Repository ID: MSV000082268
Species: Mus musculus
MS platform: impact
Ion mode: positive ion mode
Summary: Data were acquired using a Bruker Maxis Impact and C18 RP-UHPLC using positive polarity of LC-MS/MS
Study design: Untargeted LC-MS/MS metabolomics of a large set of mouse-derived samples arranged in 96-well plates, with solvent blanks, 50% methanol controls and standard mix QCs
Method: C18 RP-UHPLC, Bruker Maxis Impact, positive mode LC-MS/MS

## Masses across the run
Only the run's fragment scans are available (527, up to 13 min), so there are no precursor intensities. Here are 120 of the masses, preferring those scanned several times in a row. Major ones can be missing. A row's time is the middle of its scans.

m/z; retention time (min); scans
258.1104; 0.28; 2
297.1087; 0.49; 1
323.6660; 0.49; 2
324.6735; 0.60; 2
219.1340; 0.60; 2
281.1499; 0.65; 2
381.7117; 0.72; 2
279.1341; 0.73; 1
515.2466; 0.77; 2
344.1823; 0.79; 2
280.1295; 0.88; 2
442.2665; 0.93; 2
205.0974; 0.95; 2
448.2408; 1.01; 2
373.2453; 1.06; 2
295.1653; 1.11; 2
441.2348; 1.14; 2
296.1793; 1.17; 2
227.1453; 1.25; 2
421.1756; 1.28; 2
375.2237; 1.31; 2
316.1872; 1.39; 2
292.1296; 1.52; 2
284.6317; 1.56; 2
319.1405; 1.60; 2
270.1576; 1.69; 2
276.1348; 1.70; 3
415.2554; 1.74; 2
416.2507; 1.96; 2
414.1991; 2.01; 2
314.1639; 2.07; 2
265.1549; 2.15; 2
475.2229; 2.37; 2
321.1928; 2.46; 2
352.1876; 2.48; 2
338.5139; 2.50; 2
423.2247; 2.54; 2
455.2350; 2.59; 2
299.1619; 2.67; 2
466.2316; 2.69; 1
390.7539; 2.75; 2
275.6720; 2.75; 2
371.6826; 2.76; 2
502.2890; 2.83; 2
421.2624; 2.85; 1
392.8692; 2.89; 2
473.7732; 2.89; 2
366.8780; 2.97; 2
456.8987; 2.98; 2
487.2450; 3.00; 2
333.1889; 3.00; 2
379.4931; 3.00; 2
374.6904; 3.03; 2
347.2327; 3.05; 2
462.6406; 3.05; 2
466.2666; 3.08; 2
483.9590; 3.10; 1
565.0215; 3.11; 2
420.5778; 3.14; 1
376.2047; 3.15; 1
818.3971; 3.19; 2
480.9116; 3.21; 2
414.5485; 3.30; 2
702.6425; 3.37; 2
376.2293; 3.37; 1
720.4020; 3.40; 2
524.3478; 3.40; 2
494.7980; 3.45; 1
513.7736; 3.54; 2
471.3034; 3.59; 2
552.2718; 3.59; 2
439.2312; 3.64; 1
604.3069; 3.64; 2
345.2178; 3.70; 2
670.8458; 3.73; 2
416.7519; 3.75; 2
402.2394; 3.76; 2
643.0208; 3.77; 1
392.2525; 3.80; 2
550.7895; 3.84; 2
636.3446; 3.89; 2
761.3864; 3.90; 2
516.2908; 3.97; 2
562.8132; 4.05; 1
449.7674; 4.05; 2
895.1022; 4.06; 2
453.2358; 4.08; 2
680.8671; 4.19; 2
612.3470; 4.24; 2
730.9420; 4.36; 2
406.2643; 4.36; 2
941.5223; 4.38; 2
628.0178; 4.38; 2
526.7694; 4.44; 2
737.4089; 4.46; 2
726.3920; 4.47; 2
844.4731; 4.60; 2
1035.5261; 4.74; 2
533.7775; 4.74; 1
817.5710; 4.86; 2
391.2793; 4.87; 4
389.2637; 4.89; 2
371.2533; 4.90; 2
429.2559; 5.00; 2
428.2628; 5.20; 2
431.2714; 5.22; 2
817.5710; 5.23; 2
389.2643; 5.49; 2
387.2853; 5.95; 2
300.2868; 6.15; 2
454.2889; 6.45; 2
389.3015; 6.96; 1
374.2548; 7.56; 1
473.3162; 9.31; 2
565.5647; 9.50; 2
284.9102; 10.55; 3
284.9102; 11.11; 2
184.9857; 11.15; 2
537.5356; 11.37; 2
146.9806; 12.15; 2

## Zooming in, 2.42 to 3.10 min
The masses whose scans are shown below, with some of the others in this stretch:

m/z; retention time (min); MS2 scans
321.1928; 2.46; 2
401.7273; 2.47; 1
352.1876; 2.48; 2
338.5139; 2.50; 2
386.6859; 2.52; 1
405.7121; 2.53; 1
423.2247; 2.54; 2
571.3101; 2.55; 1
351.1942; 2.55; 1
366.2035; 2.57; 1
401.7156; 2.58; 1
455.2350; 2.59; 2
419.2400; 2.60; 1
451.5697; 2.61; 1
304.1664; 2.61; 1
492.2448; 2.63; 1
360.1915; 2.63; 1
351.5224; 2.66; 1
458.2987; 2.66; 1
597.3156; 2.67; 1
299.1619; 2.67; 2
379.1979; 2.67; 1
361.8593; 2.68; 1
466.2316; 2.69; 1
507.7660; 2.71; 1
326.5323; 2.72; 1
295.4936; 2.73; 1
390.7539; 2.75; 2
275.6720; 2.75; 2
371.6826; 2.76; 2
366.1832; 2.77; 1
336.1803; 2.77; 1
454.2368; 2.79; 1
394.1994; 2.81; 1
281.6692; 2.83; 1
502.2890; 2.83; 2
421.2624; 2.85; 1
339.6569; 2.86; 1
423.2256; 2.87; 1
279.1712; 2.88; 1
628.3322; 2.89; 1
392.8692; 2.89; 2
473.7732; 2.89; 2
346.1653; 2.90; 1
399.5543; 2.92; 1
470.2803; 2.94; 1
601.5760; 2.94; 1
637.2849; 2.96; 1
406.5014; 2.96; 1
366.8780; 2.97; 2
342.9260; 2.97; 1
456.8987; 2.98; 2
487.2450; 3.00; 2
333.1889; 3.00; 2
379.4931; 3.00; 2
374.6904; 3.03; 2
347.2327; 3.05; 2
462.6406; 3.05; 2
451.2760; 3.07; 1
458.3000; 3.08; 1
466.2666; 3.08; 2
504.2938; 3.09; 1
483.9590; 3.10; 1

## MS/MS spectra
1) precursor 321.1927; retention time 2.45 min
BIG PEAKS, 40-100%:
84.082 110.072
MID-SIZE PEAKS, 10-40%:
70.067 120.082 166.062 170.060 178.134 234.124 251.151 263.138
Small ions: 84.082 C5H10N+, 70.067 C4H8N+. Commonly read as 84.082 (lysine or pipecolate immonium), 70.067 (proline immonium), though other structures fit. Candidate ion formulas, none certain: C16H25N4O3+, score 0.20. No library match.

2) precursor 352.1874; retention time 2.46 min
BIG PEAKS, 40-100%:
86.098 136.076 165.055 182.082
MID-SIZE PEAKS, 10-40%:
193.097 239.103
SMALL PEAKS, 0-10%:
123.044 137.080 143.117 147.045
C17H26N3O5+; most likely C17H25N3O5 as [M+H]+. No structure assigned. (p = 0.93). Likely class: Polypeptides. This scan alone may not settle the call.
Ranked candidates for C17H25N3O5 [M+H]+: 0.46 Leu-Gly-Tyr, CC(C)CC(N)C(=O)NCC(=O)NC(Cc1ccc(O)cc1)C(=O)O; 0.06 Ile-Gly-Tyr, CCC(C)C(N)C(=O)NCC(=O)NC(Cc1ccc(O)cc1)C(=O)O; 0.04 Gly-Leu-Tyr, CC(C)CC(NC(=O)CN)C(=O)NC(Cc1ccc(O)cc1)C(=O)O; 0.44 something else
Peaks: 86.098 C5H12N+; 123.044 C7H7O2+; 136.076 C8H10NO+; 143.117 C7H15N2O+; 147.045 C9H7O2+; 165.055 C9H9O3+; 182.082 C9H12NO3+; 193.097 C10H13N2O2+; 239.103 C11H15N2O4+

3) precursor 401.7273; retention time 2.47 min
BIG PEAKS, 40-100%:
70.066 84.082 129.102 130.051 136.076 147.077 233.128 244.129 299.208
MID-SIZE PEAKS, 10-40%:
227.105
Small ions: 84.082 C5H10N+, 70.066 C4H8N+. Commonly read as 84.082 (lysine or pipecolate immonium), 70.066 (proline immonium), though other structures fit. Formula: undetermined. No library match.

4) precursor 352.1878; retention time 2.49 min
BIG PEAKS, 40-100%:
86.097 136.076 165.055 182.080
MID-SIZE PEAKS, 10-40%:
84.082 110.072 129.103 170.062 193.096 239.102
C17H26N3O5+; most likely C17H25N3O5 as [M+H]+. No structure assigned. (p = 0.96). Likely class: Polypeptides.
Ranked candidates for C17H25N3O5 [M+H]+: 0.51 Leu-Gly-Tyr, CC(C)CC(N)C(=O)NCC(=O)NC(Cc1ccc(O)cc1)C(=O)O; 0.07 Ile-Gly-Tyr, CCC(C)C(N)C(=O)NCC(=O)NC(Cc1ccc(O)cc1)C(=O)O; 0.04 Gly-Leu-Tyr, CC(C)CC(NC(=O)CN)C(=O)NC(Cc1ccc(O)cc1)C(=O)O; 0.38 something else
Peaks: 84.082 C5H10N+; 86.097 C5H12N+; 110.072 C5H8N3+; 136.076 C8H10NO+; 165.055 C9H9O3+; 170.062 C11H8NO+; 182.080 C9H12NO3+; 193.096 C10H13N2O2+; 239.102 C11H15N2O4+

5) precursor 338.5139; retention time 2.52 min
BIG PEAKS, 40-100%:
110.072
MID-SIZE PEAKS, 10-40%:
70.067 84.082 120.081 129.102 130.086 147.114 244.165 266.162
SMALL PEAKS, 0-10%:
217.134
Small ions: 84.082 C5H10N+, 70.067 C4H8N+. Commonly read as 84.082 (lysine or pipecolate immonium), 70.067 (proline immonium), though other structures fit. Formula: undetermined. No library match.

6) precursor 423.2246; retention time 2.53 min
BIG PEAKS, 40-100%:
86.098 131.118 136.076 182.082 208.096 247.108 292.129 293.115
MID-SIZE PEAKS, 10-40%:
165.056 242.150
Tentatively Leu-Gln-Tyr, CC(C)CC(N)C(=O)NC(CCC(N)=O)C(=O)NC(Cc1ccc(O)cc1)C(=O)O or a related isomer (C20H30N4O6, [M+H]+). (p = 0.52). Likely class: Polypeptides.
Ranked candidates for C20H30N4O6 [M+H]+: 0.41 Leu-Gln-Tyr, CC(C)CC(N)C(=O)NC(CCC(N)=O)C(=O)NC(Cc1ccc(O)cc1)C(=O)O; 0.16 Ile-Gln-Tyr, CCC(C)C(N)C(=O)NC(CCC(N)=O)C(=O)NC(Cc1ccc(O)cc1)C(=O)O; 0.43 something else
Peaks: 86.098 C5H12N+; 131.118 C6H15N2O+; 136.076 C8H10NO+; 165.056 C9H9O3+; 182.082 C9H12NO3+; 208.096 C11H14NO3+; 242.150 C11H20N3O3+; 247.108 C13H15N2O3+; 292.129 C14H18N3O4+

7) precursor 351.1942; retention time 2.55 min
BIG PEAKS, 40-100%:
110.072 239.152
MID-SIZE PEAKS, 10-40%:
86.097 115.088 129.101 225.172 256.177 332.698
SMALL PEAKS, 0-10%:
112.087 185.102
Small ions: 115.088 C5H11N2O+, 86.097 C5H12N+. Formula: undetermined. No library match.

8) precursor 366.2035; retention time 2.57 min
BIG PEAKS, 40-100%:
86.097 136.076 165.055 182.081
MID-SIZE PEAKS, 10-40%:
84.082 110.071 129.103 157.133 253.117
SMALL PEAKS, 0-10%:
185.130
C18H28N3O5+; most likely C18H27N3O5 as [M+H]+. No structure assigned. (p = 0.93). Likely class: Polypeptides. This scan alone may not settle the call.
Ranked candidates for C18H27N3O5 [M+H]+: 0.06 Ile-Ala-Tyr, CCC(C)C(N)C(=O)NC(C)C(=O)NC(Cc1ccc(O)cc1)C(=O)O; 0.05 Leu-Ala-Tyr, CC(C)CC(N)C(=O)NC(C)C(=O)NC(Cc1ccc(O)cc1)C(=O)O; 0.89 something else
Peaks: 84.082 C5H10N+; 86.097 C5H12N+; 110.071 C5H8N3+; 136.076 C8H10NO+; 157.133 C8H17N2O+; 165.055 C9H9O3+; 182.081 C9H12NO3+; 185.130 C9H17N2O2+; 253.117 C12H17N2O4+

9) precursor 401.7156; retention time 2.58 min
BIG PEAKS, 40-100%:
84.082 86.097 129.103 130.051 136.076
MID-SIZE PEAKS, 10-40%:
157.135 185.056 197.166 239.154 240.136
Small ions: 86.097 C5H12N+, 84.082 C5H10N+. Commonly read as 86.097 (leucine or isoleucine immonium), 84.082 (lysine or pipecolate immonium), though other structures fit. Formula: undetermined. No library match.

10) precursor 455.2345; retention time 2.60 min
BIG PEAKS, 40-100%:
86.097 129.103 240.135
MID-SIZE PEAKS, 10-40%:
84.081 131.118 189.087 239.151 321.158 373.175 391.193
Small ions: 86.097 C5H12N+, 84.081 C5H10N+. Commonly read as 86.097 (leucine or isoleucine immonium), 84.081 (lysine or pipecolate immonium), though other structures fit. Candidate ion formulas, none certain: C17H35N4O10+, score 0.09. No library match.

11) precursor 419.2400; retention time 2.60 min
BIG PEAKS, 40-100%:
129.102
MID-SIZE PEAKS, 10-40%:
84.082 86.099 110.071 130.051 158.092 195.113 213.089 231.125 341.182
Small ions: 84.082 C5H10N+. Commonly read as 84.082 (lysine or pipecolate immonium), though other structures fit. Formula: undetermined. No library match.

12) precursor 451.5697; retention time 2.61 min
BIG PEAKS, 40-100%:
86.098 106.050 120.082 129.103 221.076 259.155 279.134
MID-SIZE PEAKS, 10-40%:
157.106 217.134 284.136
Small ions: 86.098 C5H12N+. Commonly read as 86.098 (leucine or isoleucine immonium), though other structures fit. Formula: undetermined. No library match.

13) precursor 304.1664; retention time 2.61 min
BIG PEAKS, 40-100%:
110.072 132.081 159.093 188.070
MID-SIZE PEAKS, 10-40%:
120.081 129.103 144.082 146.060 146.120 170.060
Tentatively tryptophylvaline, CC(C)C(NC(=O)C(N)Cc1c[nH]c2ccccc12)C(=O)O or a related isomer (C16H21N3O3, [M+H]+). (p = 0.67). Likely class: Carboxylic acids and derivatives. This scan alone may not settle the call.
Peaks: 110.072 C5H8N3+; 132.081 C9H10N+; 144.082 C10H10N+; 146.060 C9H8NO+; 159.093 C10H11N2+; 170.060 C11H8NO+; 188.070 C11H10NO2+

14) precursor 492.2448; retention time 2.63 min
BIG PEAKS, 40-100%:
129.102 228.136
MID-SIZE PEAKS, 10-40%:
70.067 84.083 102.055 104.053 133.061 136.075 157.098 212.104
C20H38N5O7S+; most likely C20H37N5O7S as [M+H]+. No structure assigned. This scan alone may not settle the call. (p = 0.77).
Peaks: 70.067 C4H8N+; 84.083 C5H10N+; 102.055 C4H8NO2+; 104.053 C4H10NS+; 133.061 C4H9N2O3+; 136.075 C8H10NO+; 157.098 C7H13N2O2+; 212.104 C9H14N3O3+; 228.136 C10H18N3O3+

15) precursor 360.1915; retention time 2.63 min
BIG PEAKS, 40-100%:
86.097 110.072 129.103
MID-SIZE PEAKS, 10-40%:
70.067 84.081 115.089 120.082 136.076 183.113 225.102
Small ions: 86.097 C5H12N+, 84.081 C5H10N+, 70.067 C4H8N+. Commonly read as 86.097 (leucine or isoleucine immonium), 84.081 (lysine or pipecolate immonium), 70.067 (proline immonium), though other structures fit. Candidate ion formulas, none certain: C19H26N3O4+, score 0.20. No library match.

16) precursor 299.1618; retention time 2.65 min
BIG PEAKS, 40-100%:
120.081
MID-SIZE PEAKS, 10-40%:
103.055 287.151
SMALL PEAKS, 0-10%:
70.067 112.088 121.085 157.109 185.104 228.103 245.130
Formula: undetermined. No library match.

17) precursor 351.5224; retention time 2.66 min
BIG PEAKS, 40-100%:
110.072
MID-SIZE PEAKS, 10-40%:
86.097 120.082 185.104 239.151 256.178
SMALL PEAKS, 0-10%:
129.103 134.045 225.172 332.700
Small ions: 86.097 C5H12N+. Formula: undetermined. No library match.

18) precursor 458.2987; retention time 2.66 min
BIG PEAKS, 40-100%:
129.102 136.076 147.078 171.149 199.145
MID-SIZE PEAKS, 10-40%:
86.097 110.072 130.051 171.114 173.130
Ion formula probably C21H40N5O6+. (p = 0.51).
Ranked candidates for C21H39N5O6 [M+H]+: 0.13 CC(NC(=O)C(C)NC(=O)C(NC(=O)C(NC(=O)C(N)C(C)C)C(C)C)C(C)C)C(=O)O (in silico); 0.87 something else
Peaks: 86.097 C5H12N+; 110.072 C5H8N3+; 130.051 C5H8NO3+; 136.076 C8H10NO+; 147.078 C5H11N2O3+; 171.114 C8H15N2O2+; 171.149 C9H19N2O+; 173.130 C8H17N2O2+; 199.145 C10H19N2O2+

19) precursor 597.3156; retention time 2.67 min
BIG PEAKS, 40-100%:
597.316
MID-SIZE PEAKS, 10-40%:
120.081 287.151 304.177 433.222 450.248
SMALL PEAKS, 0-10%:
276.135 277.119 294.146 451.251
C29H41N8O6+; most likely C29H40N8O6 as [M+H]+. No structure assigned. (p = 0.89). Likely class: Polypeptides. This scan alone may not settle the call.
Ranked candidates for C29H40N8O6 [M+H]+: 0.19 N=C(N)NCCCC(NC(=O)C(N)Cc1ccccc1)C(=O)NC(CCC(N)=O)C(=O)NC(Cc1ccccc1)C(=O)O (in silico); 0.81 something else
Peaks: 276.135 C14H18N3O3+; 597.316 C29H41N8O6+ precursor

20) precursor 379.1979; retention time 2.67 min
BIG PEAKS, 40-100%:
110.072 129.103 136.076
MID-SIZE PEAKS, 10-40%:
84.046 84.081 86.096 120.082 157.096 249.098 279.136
Ion formula probably C16H28N4NaO5+. This ion alone may not settle the call. (p = 0.67).
Peaks: 84.046 C4H6NO+; 84.081 C5H10N+; 86.096 C5H12N+; 110.072 C5H8N3+; 136.076 C8H10NO+; 279.136 C14H19N2O4+

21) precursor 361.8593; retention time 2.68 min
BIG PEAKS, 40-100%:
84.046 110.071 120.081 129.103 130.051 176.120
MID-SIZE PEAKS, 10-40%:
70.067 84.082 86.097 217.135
Small ions: 86.097 C5H12N+, 84.082 C5H10N+, 84.046 C4H6NO+, 70.067 C4H8N+. Commonly read as 86.097 (leucine or isoleucine immonium), 84.082 (lysine or pipecolate immonium), 84.046 (glutamate or glutamine fragment), though other structures fit. Formula: undetermined. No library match.

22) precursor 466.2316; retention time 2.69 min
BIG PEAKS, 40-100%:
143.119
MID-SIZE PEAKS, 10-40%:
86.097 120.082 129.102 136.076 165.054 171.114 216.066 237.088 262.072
C21H32N5O7+; most likely C21H31N5O7 as [M+H]+. No structure assigned. (p = 0.90). Likely class: Polypeptides.
Ranked candidates for C21H31N5O7 [M+H]+: 0.17 CC(C)CC(NC(=O)CN)C(=O)NC(CC(N)=O)C(=O)NC(Cc1ccc(O)cc1)C(=O)O (in silico); 0.03 CCC(C)C(NC(=O)CN)C(=O)NC(CC(N)=O)C(=O)NC(Cc1ccc(O)cc1)C(=O)O (in silico); 0.80 something else
Peaks: 86.097 C5H12N+; 136.076 C8H10NO+; 143.119 C7H15N2O+; 171.114 C8H15N2O2+; 216.066 C12H10NO3+; 237.088 C11H13N2O4+; 262.072 C13H12NO5+

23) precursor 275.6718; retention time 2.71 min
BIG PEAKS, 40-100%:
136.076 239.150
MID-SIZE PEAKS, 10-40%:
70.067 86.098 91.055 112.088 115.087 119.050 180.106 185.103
Formula: undetermined. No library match.

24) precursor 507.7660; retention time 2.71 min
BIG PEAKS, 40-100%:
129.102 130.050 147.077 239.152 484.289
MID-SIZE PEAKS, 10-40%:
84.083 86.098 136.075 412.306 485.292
Small ions: 86.098 C5H12N+. Commonly read as 86.098 (leucine or isoleucine immonium), though other structures fit. Formula: undetermined. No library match.

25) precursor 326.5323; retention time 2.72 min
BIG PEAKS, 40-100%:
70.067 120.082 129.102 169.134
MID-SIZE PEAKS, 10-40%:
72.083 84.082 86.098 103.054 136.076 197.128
Small ions: 86.098 C5H12N+, 84.082 C5H10N+, 72.083 C4H10N+, 70.067 C4H8N+. Commonly read as 86.098 (leucine or isoleucine immonium), 84.082 (lysine or pipecolate immonium), 70.067 (proline immonium), though other structures fit. Formula: undetermined. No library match.

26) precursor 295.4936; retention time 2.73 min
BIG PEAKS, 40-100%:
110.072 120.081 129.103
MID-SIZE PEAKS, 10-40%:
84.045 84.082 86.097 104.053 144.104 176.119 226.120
Small ions: 86.097 C5H12N+, 84.082 C5H10N+, 84.045 C4H6NO+. Commonly read as 86.097 (leucine or isoleucine immonium), 84.082 (lysine or pipecolate immonium), though other structures fit. Formula: undetermined. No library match.

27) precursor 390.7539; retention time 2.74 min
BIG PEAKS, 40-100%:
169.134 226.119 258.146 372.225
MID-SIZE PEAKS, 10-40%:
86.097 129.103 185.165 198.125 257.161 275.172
Small ions: 86.097 C5H12N+. Commonly read as 86.097 (leucine or isoleucine immonium), though other structures fit. Formula: undetermined. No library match.

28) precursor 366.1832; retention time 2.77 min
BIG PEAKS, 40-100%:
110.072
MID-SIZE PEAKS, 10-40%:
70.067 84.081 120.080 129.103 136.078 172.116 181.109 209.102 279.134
Small ions: 84.081 C5H10N+, 70.067 C4H8N+. Commonly read as 84.081 (lysine or pipecolate immonium), 70.067 (proline immonium), though other structures fit. Formula: undetermined. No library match.

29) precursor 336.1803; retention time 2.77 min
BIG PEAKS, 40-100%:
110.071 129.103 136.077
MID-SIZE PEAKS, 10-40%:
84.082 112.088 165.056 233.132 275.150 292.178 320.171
C18H26NO5+; most likely C18H25NO5 as [M+H]+. No structure assigned. This scan alone may not settle the call. (p = 0.70).
Peaks: 84.082 C5H10N+; 136.077 C8H10NO+; 165.056 C9H9O3+

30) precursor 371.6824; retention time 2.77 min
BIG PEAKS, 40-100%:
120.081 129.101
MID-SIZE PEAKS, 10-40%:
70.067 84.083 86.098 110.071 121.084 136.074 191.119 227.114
Small ions: 86.098 C5H12N+, 84.083 C5H10N+, 70.067 C4H8N+. Commonly read as 86.098 (leucine or isoleucine immonium), though other structures fit. Formula: undetermined. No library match.

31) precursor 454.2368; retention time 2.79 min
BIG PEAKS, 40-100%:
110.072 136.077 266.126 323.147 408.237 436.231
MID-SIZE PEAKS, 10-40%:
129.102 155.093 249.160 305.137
Formula: undetermined. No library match.

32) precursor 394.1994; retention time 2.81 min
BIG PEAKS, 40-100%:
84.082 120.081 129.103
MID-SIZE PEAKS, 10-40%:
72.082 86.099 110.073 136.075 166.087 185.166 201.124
Tentatively Glu-Val-Phe, CC(C)C(NC(=O)C(N)CCC(=O)O)C(=O)NC(Cc1ccccc1)C(=O)O or a related isomer (C19H27N3O6, [M+H]+). (p = 0.59).
Ranked candidates for C19H27N3O6 [M+H]+: 0.21 Glu-Val-Phe, CC(C)C(NC(=O)C(N)CCC(=O)O)C(=O)NC(Cc1ccccc1)C(=O)O; 0.04 Asp-Ile-Phe, CCC(C)C(NC(=O)C(N)CC(=O)O)C(=O)NC(Cc1ccccc1)C(=O)O; 0.03 Leu-Asp-Phe, CC(C)CC(N)C(=O)NC(CC(=O)O)C(=O)NC(Cc1ccccc1)C(=O)O; 0.72 something else
Peaks: 72.082 C4H10N+; 84.082 C5H10N+; 136.075 C8H10NO+; 166.087 C9H12NO2+; 185.166 C10H21N2O+; 201.124 C9H17N2O3+

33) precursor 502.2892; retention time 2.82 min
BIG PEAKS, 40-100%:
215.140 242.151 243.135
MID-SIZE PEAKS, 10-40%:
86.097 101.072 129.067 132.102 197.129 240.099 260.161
Ion formula C22H40N5O8+; adduct and structure open. (p = 0.96).
Peaks: 86.097 C5H12N+; 101.072 C4H9N2O+; 129.067 C5H9N2O2+; 132.102 C6H14NO2+; 197.129 C10H17N2O2+; 215.140 C10H19N2O3+; 240.099 C10H14N3O4+; 242.151 C11H20N3O3+; 243.135 C11H19N2O4+; 260.161 C11H22N3O4+

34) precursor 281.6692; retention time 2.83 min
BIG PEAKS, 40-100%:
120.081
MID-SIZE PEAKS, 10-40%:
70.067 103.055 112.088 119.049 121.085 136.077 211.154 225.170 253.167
Formula: undetermined. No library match.

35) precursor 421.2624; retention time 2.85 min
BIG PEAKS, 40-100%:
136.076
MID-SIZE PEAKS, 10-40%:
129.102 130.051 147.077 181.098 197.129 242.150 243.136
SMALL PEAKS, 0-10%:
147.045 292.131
Ion formula probably C18H37N4O7+. This ion alone may not settle the call. (p = 0.58).
Peaks: 130.051 C5H8NO3+; 136.076 C8H10NO+; 147.045 C9H7O2+; 147.077 C5H11N2O3+; 181.098 C9H13N2O2+; 197.129 C10H17N2O2+; 242.150 C11H20N3O3+

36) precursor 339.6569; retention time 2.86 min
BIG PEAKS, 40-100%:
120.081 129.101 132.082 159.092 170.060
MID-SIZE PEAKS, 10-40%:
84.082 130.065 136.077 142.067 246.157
Small ions: 84.082 C5H10N+. Commonly read as 84.082 (lysine or pipecolate immonium), though other structures fit. Formula: undetermined. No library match.

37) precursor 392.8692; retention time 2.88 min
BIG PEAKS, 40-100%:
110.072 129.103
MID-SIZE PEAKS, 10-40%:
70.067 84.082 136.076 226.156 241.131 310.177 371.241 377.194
Small ions: 84.082 C5H10N+, 70.067 C4H8N+. Commonly read as 84.082 (lysine or pipecolate immonium), 70.067 (proline immonium), though other structures fit. Formula: undetermined. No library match.

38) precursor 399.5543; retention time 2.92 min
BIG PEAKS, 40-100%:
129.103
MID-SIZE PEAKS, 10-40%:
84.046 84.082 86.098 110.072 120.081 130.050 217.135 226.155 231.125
Small ions: 86.098 C5H12N+, 84.082 C5H10N+, 84.046 C4H6NO+. Commonly read as 86.098 (leucine or isoleucine immonium), 84.082 (lysine or pipecolate immonium), 84.046 (glutamate or glutamine fragment), though other structures fit. Formula: undetermined. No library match.

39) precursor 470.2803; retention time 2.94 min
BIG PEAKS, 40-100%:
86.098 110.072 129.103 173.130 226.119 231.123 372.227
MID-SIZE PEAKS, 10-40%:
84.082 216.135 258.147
Small ions: 86.098 C5H12N+, 84.082 C5H10N+. Commonly read as 86.098 (leucine or isoleucine immonium), 84.082 (lysine or pipecolate immonium), though other structures fit. Formula: undetermined. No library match.

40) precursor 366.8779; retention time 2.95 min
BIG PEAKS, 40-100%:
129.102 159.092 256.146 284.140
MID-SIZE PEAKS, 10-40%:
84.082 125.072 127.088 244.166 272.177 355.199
Small ions: 84.082 C5H10N+. Commonly read as 84.082 (lysine or pipecolate immonium), though other structures fit. Formula: undetermined. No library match.

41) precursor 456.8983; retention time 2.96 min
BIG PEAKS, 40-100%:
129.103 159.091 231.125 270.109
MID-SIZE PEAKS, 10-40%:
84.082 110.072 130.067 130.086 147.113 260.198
Small ions: 84.082 C5H10N+. Commonly read as 84.082 (lysine or pipecolate immonium), though other structures fit. Formula: undetermined. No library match.

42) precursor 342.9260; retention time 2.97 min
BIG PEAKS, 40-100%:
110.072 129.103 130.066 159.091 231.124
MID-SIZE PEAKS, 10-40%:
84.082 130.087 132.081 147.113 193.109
Small ions: 84.082 C5H10N+. Commonly read as 84.082 (lysine or pipecolate immonium), though other structures fit. Formula: undetermined. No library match.

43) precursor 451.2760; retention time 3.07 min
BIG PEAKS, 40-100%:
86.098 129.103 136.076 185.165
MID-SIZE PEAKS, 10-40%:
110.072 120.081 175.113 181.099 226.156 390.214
Small ions: 86.098 C5H12N+. Commonly read as 86.098 (leucine or isoleucine immonium), though other structures fit. Formula: undetermined. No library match.

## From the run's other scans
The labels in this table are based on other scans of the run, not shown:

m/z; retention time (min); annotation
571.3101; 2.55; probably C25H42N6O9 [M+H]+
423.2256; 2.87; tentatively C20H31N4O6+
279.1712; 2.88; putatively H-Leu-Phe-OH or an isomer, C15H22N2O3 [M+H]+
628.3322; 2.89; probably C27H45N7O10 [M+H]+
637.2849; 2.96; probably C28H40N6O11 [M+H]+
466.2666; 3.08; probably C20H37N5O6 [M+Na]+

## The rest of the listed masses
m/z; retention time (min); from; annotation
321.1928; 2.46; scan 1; unknown
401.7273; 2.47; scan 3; unknown
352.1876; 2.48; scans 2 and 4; probably C17H25N3O5 [M+H]+
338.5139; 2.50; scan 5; unknown
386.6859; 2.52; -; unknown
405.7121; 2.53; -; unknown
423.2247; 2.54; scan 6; tentatively Leu-Gln-Tyr or an isomer, C20H30N4O6 [M+H]+
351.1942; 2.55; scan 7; unknown
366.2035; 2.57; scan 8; probably C18H27N3O5 [M+H]+
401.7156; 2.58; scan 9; unknown
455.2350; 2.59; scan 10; unknown
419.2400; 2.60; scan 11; unknown
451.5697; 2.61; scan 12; unknown
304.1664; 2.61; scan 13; tentatively tryptophylvaline or an isomer, C16H21N3O3 [M+H]+
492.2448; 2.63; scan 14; probably C20H37N5O7S [M+H]+
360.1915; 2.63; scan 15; unknown
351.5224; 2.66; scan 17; unknown
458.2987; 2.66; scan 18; tentatively C21H40N5O6+
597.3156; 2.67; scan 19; probably C29H40N8O6 [M+H]+
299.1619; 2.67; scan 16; unknown
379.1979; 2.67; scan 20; tentatively C16H28N4NaO5+
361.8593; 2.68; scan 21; unknown
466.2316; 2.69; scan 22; probably C21H31N5O7 [M+H]+
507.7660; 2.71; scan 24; unknown
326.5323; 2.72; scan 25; unknown
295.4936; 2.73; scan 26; unknown
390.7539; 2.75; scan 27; unknown
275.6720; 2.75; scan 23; unknown
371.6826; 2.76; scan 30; unknown
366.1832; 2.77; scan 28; unknown
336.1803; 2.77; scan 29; probably C18H25NO5 [M+H]+
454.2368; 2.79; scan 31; unknown
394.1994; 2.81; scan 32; tentatively Glu-Val-Phe or an isomer, C19H27N3O6 [M+H]+
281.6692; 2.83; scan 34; unknown
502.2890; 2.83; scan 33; C22H40N5O8+
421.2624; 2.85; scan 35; tentatively C18H37N4O7+
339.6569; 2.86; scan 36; unknown
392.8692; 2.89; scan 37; unknown
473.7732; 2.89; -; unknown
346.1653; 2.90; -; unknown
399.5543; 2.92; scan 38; unknown
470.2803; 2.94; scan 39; unknown
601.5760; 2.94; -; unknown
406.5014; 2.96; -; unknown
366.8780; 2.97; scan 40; unknown
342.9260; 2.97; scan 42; unknown
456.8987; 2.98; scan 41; unknown
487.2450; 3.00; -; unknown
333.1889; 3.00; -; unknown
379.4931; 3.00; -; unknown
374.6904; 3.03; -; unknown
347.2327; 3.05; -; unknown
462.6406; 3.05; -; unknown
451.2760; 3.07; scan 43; unknown
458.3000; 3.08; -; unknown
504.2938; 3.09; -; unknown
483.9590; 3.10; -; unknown